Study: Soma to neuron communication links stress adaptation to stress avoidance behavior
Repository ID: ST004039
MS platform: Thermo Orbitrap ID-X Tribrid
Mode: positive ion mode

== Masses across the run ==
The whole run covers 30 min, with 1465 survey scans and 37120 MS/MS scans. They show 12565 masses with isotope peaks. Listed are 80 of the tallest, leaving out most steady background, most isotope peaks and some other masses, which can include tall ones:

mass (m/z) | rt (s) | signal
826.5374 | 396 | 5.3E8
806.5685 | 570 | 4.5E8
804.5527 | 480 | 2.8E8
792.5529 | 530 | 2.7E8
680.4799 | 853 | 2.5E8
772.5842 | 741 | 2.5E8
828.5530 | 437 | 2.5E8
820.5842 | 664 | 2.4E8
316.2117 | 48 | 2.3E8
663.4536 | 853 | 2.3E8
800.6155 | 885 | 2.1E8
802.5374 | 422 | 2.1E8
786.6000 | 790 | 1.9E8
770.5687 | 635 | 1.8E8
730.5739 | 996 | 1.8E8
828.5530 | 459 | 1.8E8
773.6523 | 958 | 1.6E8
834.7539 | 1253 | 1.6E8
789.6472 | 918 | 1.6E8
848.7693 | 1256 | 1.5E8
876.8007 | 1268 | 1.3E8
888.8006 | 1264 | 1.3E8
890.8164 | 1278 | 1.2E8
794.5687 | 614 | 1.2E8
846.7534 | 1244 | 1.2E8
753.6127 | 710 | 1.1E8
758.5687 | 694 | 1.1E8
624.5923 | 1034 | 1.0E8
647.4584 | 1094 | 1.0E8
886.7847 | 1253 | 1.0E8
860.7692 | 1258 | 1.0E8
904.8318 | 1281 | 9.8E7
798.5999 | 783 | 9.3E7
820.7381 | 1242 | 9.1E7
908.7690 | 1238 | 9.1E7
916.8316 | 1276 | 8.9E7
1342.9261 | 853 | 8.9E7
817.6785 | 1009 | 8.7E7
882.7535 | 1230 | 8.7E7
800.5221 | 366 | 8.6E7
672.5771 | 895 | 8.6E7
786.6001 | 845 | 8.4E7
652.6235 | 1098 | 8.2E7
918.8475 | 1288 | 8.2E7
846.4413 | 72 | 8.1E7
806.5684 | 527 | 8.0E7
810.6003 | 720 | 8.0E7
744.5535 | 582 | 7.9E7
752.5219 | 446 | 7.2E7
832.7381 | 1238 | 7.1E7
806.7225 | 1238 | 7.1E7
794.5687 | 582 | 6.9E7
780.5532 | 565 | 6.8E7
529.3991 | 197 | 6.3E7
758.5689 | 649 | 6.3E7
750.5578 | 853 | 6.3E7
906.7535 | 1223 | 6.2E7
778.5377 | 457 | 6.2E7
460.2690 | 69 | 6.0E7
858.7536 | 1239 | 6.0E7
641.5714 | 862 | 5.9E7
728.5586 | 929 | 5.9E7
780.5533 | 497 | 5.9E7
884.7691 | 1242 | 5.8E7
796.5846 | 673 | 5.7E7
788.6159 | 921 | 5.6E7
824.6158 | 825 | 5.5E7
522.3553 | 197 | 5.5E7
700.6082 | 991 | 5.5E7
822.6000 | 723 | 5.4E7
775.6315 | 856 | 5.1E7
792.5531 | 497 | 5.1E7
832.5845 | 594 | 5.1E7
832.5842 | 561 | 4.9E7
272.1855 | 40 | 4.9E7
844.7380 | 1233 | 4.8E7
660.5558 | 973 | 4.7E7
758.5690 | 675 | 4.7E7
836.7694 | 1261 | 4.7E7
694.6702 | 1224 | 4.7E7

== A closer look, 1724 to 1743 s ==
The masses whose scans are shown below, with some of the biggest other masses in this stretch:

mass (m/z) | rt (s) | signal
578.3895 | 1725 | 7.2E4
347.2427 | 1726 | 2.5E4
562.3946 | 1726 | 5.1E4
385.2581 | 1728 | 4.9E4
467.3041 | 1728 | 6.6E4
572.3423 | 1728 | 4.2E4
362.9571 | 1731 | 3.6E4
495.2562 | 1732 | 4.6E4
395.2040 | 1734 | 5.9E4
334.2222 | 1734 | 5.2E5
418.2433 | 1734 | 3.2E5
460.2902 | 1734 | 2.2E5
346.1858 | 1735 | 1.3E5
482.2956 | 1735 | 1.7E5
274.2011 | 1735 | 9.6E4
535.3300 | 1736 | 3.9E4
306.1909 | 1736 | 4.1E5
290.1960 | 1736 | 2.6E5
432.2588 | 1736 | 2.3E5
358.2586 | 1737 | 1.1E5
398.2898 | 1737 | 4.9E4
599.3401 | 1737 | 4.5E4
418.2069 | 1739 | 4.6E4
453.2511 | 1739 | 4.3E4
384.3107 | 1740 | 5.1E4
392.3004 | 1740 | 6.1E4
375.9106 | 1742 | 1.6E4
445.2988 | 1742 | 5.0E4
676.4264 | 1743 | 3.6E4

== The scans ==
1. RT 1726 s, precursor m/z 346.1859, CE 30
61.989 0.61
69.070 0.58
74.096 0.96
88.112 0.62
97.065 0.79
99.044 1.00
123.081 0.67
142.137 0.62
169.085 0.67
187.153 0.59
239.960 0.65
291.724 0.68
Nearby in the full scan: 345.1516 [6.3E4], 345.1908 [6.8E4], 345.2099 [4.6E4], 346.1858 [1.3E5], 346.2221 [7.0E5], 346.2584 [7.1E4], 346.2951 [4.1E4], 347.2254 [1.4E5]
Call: Ion formula probably C16H28NO7+. Confidence 0.64. The spectrum may be mixed.
Peaks: 169.085 C9H13O3+; 99.044 C5H7O2+; 97.065 C6H9O+; 88.112 C5H14N+; 74.096 C4H12N+; 69.070 C5H9+

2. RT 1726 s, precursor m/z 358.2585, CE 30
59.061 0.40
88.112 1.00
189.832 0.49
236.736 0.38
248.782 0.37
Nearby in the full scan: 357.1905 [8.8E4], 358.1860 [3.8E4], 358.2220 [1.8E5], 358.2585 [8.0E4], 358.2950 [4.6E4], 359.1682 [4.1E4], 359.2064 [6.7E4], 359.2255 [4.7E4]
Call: Ion formula probably C19H36NO5+. A better scan would help confirm this. Much of the strong signal is not assigned to this ion. The spectrum may be mixed.

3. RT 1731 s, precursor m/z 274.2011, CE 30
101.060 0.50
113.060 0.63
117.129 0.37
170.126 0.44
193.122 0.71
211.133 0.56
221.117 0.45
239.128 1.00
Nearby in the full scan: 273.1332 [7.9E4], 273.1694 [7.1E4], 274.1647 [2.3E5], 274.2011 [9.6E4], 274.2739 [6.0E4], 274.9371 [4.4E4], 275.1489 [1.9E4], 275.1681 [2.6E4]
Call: Ion formula probably C14H28NO4+. Confidence 0.81. The spectrum may be mixed.
Peaks: 211.133 C12H19O3+; 193.122 C12H17O2+; 113.060 C6H9O2+; 101.060 C5H9O2+

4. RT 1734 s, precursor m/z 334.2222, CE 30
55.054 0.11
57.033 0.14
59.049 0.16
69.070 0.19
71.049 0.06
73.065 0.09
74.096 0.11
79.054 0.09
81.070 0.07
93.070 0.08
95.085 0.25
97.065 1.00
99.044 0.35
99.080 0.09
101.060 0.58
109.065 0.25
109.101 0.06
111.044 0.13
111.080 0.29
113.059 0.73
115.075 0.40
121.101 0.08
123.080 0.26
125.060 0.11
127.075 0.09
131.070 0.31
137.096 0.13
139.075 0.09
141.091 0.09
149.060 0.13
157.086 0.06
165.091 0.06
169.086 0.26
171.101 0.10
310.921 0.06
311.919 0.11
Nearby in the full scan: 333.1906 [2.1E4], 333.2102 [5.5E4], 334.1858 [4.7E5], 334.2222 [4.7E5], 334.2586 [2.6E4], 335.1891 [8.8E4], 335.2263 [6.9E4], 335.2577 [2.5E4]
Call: C16H32NO6+; most likely C16H28O6 as [M+NH4]+. No structure assigned. Confidence 0.94.
Peaks: 171.101 C9H15O3+; 169.086 C9H13O3+; 165.091 C10H13O2+; 157.086 C8H13O3+; 149.060 C9H9O2+; 141.091 C8H13O2+; 139.075 C8H11O2+; 137.096 C9H13O+; 131.070 C6H11O3+; 127.075 C7H11O2+; 125.060 C7H9O2+; 123.080 C8H11O+; 121.101 C9H13+; 115.075 C6H11O2+; 113.059 C6H9O2+; 111.080 C7H11O+; 111.044 C6H7O2+; 109.101 C8H13+; 109.065 C7H9O+; 101.060 C5H9O2+; 99.080 C6H11O+; 99.044 C5H7O2+; 97.065 C6H9O+; 95.085 C7H11+; 93.070 C7H9+; 81.070 C6H9+; 79.054 C6H7+; 73.065 C4H9O+; 71.049 C4H7O+; 69.070 C5H9+; 59.049 C3H7O+; 57.033 C3H5O+; 55.054 C4H7+

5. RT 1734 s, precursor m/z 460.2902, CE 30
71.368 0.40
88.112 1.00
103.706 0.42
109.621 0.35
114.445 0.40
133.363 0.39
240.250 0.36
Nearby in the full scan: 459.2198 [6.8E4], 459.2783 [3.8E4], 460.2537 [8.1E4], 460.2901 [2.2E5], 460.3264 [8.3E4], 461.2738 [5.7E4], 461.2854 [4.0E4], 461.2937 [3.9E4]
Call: Ion formula probably C23H42NO8+. A better scan would help confirm this. Much of the strong signal is not assigned to this ion. The spectrum may be mixed.

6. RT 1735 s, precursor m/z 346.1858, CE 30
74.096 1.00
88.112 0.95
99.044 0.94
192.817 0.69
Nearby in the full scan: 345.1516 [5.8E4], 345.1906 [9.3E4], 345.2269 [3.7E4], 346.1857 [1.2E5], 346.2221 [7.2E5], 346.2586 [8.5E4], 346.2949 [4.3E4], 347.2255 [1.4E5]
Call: Ion formula C16H28NO7+; adduct and structure open. Confidence 0.93.
Peaks: 99.044 C5H7O2+; 88.112 C5H14N+; 74.096 C4H12N+

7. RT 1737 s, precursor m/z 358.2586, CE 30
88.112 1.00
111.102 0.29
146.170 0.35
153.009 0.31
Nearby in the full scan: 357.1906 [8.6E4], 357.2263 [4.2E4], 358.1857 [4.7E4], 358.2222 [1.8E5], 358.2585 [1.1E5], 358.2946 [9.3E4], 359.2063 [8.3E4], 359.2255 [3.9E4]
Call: Ion formula probably C19H36NO5+. Confidence 0.51. The spectrum may be mixed.
Peaks: 88.112 C5H14N+

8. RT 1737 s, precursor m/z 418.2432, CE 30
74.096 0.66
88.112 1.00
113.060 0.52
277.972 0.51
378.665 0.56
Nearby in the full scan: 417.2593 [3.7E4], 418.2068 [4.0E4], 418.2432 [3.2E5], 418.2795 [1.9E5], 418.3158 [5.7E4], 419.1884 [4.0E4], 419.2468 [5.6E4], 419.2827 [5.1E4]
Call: Ion formula probably C20H36NO8+. Another ion of the same compound would help confirm this. Confidence 0.62.
Peaks: 113.060 C6H9O2+; 88.112 C5H14N+; 74.096 C4H12N+

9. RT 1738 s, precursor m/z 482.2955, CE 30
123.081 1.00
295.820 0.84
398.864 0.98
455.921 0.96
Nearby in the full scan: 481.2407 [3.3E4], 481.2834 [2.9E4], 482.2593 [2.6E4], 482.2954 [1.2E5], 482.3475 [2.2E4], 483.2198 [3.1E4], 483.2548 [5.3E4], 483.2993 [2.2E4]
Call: Ion formula probably C22H44NO10+. Another ion of the same compound would help confirm this. Much of the strong signal is not assigned to this ion.

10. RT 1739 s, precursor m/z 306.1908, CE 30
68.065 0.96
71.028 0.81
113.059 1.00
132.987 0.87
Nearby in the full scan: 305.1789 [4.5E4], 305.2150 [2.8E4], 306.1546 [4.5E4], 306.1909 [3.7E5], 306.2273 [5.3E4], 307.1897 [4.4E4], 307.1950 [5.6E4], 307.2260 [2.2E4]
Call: Ion formula probably C14H28NO6+. A better scan would help confirm this. Much of the strong signal is not assigned to this ion.

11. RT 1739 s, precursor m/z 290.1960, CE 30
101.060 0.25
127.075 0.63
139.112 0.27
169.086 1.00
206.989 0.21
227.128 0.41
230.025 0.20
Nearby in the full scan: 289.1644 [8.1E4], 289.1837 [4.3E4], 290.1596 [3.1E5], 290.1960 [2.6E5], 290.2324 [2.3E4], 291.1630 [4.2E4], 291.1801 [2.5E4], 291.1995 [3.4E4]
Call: Ion formula probably C14H28NO5+. Confidence 0.55. The spectrum may be mixed.
Peaks: 227.128 C12H19O4+; 139.112 C9H15O+; 127.075 C7H11O2+; 101.060 C5H9O2+

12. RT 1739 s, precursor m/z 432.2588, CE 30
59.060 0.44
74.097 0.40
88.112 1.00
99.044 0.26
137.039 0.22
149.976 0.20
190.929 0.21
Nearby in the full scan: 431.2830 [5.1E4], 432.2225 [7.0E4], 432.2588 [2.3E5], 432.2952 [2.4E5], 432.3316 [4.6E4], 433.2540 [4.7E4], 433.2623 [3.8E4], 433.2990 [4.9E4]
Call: Low-mass fragments fit 88.112 C5H14N+, 74.097 C4H12N+, 59.060 C2H7N2+. The spectrum may be mixed.

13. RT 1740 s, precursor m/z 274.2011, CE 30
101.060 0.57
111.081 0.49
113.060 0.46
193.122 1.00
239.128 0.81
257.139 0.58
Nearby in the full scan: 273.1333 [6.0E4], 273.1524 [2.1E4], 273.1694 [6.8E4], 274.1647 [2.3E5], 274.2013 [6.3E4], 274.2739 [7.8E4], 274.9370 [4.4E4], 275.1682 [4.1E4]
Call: Ion formula probably C14H28NO4+. Confidence 0.81. The spectrum may be mixed.
Peaks: 193.122 C12H17O2+; 113.060 C6H9O2+; 111.081 C7H11O+; 101.060 C5H9O2+

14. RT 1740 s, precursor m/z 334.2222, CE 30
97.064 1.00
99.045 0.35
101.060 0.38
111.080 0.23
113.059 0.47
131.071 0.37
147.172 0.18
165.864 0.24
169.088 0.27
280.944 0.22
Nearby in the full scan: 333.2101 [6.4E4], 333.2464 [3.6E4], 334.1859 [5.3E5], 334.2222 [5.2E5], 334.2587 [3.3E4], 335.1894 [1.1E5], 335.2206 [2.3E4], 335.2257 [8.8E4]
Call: Ion formula C16H32NO6+; adduct and structure open. Confidence 0.96.
Peaks: 169.088 C12H11N+•; 131.071 C6H11O3+; 113.059 C6H9O2+; 111.080 C7H11O+; 101.060 C5H9O2+; 99.045 C5H7O2+; 97.064 C6H9O+

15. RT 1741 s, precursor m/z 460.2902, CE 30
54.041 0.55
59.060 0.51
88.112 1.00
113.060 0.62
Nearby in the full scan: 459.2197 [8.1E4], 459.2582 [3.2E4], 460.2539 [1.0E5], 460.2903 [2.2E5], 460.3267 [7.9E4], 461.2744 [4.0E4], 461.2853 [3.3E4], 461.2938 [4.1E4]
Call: Ion formula probably C23H42NO8+. A better scan would help confirm this. Confidence 0.86. The spectrum may be mixed.
Peaks: 113.060 C6H9O2+; 88.112 C5H14N+

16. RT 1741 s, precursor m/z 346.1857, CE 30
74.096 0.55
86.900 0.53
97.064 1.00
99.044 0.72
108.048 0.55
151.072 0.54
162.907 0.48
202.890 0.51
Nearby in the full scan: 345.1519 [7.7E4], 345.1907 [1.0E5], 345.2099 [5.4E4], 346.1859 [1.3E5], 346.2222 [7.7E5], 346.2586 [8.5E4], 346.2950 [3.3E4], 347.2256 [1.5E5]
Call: Ion formula C16H28NO7+; adduct and structure open. A better scan would help confirm this. Much of the strong signal is not assigned to this ion. The spectrum may be mixed.

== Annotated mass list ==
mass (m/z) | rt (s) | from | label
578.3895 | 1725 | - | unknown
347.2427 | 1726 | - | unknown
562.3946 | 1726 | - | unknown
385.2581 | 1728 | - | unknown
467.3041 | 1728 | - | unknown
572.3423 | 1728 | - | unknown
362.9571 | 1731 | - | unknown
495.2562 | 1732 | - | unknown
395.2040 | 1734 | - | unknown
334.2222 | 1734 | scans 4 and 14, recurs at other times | probably C16H28O6 [M+NH4]+ (perhaps background, or a peak's tail)
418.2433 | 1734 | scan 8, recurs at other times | tentatively C20H36NO8+ (perhaps background, or a peak's tail)
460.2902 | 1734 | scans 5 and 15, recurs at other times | tentatively C23H42NO8+ (the spectrum may be mixed) (perhaps background, or a peak's tail)
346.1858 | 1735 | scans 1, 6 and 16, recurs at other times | tentatively C16H28NO7+ (the spectrum may be mixed) (perhaps background, or a peak's tail)
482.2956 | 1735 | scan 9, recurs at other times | tentatively C22H44NO10+ (the spectrum may be mixed) (perhaps background, or a peak's tail)
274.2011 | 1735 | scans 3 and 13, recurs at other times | tentatively C14H28NO4+ (the spectrum may be mixed) (perhaps background, or a peak's tail)
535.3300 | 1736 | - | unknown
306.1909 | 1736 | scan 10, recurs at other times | tentatively C14H28NO6+ (the spectrum may be mixed) (perhaps background, or a peak's tail)
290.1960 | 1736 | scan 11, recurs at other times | tentatively C14H28NO5+ (the spectrum may be mixed) (perhaps background, or a peak's tail)
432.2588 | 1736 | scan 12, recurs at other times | unknown (perhaps background, or a peak's tail)
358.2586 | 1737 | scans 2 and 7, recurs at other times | tentatively C19H36NO5+ (the spectrum may be mixed) (perhaps background, or a peak's tail)
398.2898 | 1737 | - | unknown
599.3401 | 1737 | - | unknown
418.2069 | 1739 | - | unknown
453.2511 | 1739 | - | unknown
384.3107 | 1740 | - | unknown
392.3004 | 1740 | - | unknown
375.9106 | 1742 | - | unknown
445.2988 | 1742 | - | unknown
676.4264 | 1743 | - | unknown